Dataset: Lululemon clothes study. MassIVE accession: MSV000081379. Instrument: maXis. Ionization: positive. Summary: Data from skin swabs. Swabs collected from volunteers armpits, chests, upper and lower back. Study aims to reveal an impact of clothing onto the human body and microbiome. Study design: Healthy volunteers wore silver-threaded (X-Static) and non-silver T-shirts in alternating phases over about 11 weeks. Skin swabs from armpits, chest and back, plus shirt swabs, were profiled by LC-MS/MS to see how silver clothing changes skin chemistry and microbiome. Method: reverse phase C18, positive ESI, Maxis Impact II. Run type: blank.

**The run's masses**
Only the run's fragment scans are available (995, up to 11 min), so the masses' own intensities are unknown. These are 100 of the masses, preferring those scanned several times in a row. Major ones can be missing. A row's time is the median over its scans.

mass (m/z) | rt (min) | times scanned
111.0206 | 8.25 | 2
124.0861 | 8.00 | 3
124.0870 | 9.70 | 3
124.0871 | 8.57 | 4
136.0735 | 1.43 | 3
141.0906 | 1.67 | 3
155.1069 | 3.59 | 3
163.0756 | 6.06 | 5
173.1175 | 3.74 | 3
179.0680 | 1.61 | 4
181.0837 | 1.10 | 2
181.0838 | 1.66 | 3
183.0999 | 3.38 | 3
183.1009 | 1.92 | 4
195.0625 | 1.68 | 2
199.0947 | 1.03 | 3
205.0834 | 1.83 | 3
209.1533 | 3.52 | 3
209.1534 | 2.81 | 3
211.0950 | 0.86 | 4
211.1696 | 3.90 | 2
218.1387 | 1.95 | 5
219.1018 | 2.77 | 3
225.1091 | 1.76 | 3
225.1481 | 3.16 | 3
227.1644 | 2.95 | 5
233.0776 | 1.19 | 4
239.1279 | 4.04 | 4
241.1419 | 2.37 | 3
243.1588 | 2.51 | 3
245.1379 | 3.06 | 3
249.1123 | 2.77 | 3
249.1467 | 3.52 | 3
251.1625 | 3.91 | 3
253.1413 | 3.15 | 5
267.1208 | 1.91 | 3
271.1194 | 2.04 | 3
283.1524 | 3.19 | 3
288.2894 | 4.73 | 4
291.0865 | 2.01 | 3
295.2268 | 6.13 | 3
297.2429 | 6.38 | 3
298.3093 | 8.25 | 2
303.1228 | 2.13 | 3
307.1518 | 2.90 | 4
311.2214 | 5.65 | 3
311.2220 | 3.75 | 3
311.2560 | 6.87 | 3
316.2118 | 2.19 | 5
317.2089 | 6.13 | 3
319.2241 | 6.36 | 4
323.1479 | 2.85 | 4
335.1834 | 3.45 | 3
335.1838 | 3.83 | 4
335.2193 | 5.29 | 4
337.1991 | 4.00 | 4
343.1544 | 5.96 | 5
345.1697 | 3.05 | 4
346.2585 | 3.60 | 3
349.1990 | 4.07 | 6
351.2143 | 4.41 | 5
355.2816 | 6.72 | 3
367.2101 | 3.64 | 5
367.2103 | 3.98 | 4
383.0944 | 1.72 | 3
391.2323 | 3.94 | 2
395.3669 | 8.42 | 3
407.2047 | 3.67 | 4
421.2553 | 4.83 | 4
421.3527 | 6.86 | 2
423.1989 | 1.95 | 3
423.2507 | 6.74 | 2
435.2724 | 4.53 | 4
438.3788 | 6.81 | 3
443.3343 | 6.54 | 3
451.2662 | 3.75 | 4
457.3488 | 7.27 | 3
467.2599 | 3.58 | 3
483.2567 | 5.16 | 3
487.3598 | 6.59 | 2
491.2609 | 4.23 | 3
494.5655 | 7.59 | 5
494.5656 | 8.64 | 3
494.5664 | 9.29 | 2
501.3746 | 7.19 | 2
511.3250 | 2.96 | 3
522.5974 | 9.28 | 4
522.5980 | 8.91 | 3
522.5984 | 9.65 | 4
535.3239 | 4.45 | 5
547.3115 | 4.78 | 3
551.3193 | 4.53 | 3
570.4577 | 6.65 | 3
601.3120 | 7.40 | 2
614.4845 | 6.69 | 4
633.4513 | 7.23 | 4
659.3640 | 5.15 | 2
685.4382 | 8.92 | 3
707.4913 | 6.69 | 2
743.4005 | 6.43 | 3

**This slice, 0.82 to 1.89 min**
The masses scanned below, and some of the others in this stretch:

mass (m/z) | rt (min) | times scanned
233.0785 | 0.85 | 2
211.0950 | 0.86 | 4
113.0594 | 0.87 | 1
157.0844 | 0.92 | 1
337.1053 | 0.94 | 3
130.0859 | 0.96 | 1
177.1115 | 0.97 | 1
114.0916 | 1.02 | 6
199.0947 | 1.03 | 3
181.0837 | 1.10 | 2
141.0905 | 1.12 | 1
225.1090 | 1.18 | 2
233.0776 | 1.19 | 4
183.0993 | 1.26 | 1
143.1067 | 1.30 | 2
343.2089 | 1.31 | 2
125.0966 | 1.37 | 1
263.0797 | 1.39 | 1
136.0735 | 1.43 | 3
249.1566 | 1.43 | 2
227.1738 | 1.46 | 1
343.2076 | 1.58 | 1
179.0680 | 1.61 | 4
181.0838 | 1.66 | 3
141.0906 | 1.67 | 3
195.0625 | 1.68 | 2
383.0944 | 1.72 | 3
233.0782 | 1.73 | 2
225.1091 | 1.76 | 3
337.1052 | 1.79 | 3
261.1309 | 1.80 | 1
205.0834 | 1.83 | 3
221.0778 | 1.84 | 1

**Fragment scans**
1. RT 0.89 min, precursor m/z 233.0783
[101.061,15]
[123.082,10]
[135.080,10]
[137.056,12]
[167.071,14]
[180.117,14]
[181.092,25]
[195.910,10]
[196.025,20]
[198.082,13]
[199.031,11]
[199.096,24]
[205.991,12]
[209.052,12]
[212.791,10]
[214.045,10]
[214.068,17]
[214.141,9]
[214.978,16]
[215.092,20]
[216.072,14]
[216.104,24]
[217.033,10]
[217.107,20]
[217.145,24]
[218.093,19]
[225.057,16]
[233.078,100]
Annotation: Tentative composition C11H14NaO4+. This ion alone may not settle the call. Some main peaks are unassigned, so the spectrum may be mixed.

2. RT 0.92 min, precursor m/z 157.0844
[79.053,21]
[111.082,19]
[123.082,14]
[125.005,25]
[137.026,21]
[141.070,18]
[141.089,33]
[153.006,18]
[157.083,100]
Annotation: Tentative composition C6H14NaO3+. This scan alone may not settle the call.

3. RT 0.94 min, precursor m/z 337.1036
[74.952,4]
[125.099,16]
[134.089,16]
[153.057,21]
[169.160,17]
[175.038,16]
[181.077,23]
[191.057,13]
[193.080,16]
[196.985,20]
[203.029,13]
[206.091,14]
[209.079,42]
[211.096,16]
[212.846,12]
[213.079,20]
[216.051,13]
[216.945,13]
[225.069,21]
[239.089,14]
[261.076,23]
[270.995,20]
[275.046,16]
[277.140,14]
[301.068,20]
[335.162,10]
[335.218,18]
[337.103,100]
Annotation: Tentative composition C18H18NaO5+. This ion alone may not settle the call.

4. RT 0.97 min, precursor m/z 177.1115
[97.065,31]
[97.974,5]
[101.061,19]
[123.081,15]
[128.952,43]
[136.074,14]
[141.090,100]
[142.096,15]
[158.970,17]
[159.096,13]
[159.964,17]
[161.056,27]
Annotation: C8H17O4+; most likely C8H16O4 as [M+H]+. No structure assigned.
Annotated peaks: 97.065 = C6H9O+; 101.061 = C5H9O2+ (C3H8O2 lost); 123.081 = C8H11O+ (3 H2O lost); 141.090 = C8H13O2+ (2 H2O lost)

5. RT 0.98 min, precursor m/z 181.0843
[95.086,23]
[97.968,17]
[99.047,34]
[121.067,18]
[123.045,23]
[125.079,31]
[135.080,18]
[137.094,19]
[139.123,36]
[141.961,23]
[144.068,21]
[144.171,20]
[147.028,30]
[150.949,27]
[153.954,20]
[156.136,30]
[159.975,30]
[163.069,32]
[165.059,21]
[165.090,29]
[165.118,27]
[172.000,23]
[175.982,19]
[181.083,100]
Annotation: Tentative composition C8H14NaO3+. This ion alone may not settle the call. Some main peaks are unassigned, so the spectrum may be mixed.

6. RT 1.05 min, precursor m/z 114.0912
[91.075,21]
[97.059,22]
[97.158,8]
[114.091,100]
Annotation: Composition C6H12NO+; not identified further. This scan alone may not settle the call.

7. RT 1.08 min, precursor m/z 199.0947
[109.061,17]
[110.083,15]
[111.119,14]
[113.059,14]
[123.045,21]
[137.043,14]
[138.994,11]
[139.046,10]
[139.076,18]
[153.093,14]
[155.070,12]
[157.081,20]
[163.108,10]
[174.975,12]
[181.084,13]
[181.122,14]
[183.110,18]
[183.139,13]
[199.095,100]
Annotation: Appears at about the same time as scan 4, and together they fit one molecule, C8H16O4, as [M+H]+ there and [M+Na]+ here. From this scan alone: Tentative composition C10H15O4+. This scan alone may not settle the call.

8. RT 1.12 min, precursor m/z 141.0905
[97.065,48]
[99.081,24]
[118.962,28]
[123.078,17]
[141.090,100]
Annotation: C8H13O2+; most likely C8H12O2 as [M+H]+. No structure assigned.
Annotated peaks: 97.065 = C6H9O+ (C2H4O lost); 99.081 = C6H11O+ (C2H2O lost); 141.090 = C8H13O2+ (precursor)
Ranked candidates for C8H12O2 [M+H]+: 4-(oxolan-2-yl)but-3-enal, O=CCC=CC1CCCO1: 8%; 4-oxo-oct-2-enal, CCCCC(=O)C=CC=O: 3%; not listed: 89%

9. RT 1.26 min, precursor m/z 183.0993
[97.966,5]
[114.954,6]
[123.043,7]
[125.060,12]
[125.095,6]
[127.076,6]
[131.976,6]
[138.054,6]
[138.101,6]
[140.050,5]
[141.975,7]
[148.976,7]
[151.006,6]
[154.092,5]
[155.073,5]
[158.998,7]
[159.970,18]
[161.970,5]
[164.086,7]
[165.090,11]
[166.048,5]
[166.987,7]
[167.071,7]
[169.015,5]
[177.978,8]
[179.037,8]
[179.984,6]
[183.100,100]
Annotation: Tentative composition C10H15O3+. This scan alone may not settle the call.

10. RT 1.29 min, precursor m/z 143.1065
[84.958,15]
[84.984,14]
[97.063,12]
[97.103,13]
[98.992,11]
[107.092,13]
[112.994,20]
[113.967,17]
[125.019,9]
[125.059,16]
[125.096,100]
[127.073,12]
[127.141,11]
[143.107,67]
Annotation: C8H15O2+; most likely C8H14O2 as [M+H]+. No structure assigned.

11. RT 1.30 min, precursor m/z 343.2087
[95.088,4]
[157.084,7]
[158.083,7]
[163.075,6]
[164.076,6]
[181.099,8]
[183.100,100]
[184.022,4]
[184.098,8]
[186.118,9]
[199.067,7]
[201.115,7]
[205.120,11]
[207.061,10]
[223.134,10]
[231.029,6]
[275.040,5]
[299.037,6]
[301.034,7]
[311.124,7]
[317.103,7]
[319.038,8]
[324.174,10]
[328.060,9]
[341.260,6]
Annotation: Tentative composition C16H32NaO6+.
Annotated peaks: 163.075 = C10H11O2+; 205.120 = C13H17O2+; 223.134 = C13H19O3+

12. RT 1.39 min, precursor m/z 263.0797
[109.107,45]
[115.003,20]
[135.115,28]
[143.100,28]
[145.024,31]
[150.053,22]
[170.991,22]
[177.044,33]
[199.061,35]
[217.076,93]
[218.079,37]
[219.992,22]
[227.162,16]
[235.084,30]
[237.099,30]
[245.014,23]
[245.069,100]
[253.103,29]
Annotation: Losses from the precursor: H2O to 245.069, CO to 235.084, CH2O2 to 217.076. Fragments with one fitting formula: 115.003 C4H3O4+. No confident formula. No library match.

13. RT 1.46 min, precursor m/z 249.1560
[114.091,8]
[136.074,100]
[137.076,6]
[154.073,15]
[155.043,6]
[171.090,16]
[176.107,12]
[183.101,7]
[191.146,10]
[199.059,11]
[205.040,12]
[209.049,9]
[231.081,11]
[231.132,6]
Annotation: Composition C12H22N2NaO2+; not identified further. This scan alone may not settle the call.
Annotated peaks: 114.091 = C6H12NO+ (C6H10NNaO lost); 136.074 = C6H11NNaO+ (C6H11NO lost)

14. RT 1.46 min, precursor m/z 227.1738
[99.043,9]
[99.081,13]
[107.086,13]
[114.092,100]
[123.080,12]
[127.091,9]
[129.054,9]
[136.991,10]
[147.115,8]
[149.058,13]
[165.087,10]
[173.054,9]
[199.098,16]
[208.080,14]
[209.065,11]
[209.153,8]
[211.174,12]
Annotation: Composition C12H23N2O2+; not identified further. This scan alone may not settle the call.
Annotated peaks: 99.043 = C5H7O2+ (C7H16N2 lost); 99.081 = C6H11O+ (C6H12N2O lost); 107.086 = C8H11+ (C4H12N2O2 lost); 114.092 = C6H12NO+ (C6H11NO lost); 123.080 = C8H11O+ (C4H12N2O lost); 147.115 = C11H15+

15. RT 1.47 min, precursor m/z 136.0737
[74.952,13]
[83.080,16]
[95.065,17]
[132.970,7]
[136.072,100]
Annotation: Tentative composition C6H11NNaO+. This scan alone may not settle the call.

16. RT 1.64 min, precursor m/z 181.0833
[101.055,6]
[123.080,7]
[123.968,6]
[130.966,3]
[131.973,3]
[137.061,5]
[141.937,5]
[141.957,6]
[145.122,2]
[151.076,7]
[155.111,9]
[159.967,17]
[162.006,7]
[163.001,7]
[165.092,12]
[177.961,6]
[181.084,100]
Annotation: Composition C8H14NaO3+; not identified further. This ion alone may not settle the call.

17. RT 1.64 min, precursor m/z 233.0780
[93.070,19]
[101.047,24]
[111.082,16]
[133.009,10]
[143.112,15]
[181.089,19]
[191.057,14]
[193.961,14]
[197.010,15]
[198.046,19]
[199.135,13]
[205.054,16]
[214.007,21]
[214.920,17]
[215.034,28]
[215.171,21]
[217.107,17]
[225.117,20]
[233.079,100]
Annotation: Tentative composition C11H14NaO4+. This ion alone may not settle the call. Some main peaks are unassigned, so the spectrum may be mixed.

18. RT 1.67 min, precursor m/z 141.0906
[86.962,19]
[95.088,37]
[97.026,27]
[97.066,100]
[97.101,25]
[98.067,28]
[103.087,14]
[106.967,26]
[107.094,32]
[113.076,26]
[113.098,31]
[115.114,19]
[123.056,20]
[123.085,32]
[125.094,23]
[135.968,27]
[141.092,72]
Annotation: Composition C8H13O2+; not identified further.

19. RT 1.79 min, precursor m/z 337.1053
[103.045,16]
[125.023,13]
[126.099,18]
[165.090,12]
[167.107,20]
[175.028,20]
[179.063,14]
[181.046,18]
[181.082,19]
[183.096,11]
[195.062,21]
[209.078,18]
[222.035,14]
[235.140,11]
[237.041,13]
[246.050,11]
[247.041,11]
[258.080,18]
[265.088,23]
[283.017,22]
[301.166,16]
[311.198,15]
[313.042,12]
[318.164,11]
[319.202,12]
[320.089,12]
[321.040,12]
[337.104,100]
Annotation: Tentative composition C18H18NaO5+. This ion alone may not settle the call.

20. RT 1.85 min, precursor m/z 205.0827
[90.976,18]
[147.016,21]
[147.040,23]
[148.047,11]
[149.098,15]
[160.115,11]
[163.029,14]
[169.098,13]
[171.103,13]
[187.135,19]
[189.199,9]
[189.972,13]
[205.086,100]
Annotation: Composition C10H14NaO3+; not identified further. This ion alone may not settle the call.

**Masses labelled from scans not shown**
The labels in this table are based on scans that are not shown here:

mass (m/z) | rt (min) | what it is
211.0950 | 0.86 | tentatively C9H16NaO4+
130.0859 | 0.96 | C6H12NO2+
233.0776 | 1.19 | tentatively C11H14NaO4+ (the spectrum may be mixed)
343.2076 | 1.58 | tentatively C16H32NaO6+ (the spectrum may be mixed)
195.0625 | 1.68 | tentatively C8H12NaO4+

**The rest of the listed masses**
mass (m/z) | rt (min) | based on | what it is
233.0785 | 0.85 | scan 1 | tentatively C11H14NaO4+ (the spectrum may be mixed)
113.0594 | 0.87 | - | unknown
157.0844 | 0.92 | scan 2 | tentatively C6H14NaO3+
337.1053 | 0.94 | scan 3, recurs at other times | tentatively C18H18NaO5+ (perhaps background, or a peak's tail)
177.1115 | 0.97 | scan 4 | probably C8H16O4 [M+H]+
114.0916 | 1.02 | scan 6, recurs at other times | probably C6H12NO+ (perhaps background, or a peak's tail)
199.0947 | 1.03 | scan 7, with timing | tentatively C10H15O4+, though it may just be [M+Na]+ of the molecule that gives 177.1115 (C8H16O4)
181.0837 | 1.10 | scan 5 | tentatively C8H14NaO3+ (the spectrum may be mixed)
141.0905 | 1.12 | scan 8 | probably C8H12O2 [M+H]+
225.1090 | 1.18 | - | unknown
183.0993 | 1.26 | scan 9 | tentatively C10H15O3+
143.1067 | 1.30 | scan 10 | probably C8H14O2 [M+H]+
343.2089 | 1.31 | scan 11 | tentatively C16H32NaO6+
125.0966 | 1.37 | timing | probably [M+H-H2O]+ of the molecule that gives 143.1067 (C8H14O2)
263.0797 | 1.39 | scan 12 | unknown
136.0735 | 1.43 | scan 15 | tentatively C6H11NNaO+
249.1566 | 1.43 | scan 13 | probably C12H22N2NaO2+
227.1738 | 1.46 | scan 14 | probably C12H23N2O2+
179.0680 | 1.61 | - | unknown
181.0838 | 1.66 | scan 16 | probably C8H14NaO3+
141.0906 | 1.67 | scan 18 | probably C8H13O2+
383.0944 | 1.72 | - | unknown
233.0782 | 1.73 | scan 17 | tentatively C11H14NaO4+ (the spectrum may be mixed)
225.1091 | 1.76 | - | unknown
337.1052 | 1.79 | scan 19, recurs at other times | tentatively C18H18NaO5+ (perhaps background, or a peak's tail)
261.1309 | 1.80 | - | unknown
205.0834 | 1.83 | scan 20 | probably C10H14NaO3+
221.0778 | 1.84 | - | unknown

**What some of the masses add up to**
- At 1.30 min, 2 masses probably come from one molecule, C8H14O2: 143.1067 [M+H]+ and 125.0966 [M+H-H2O]+.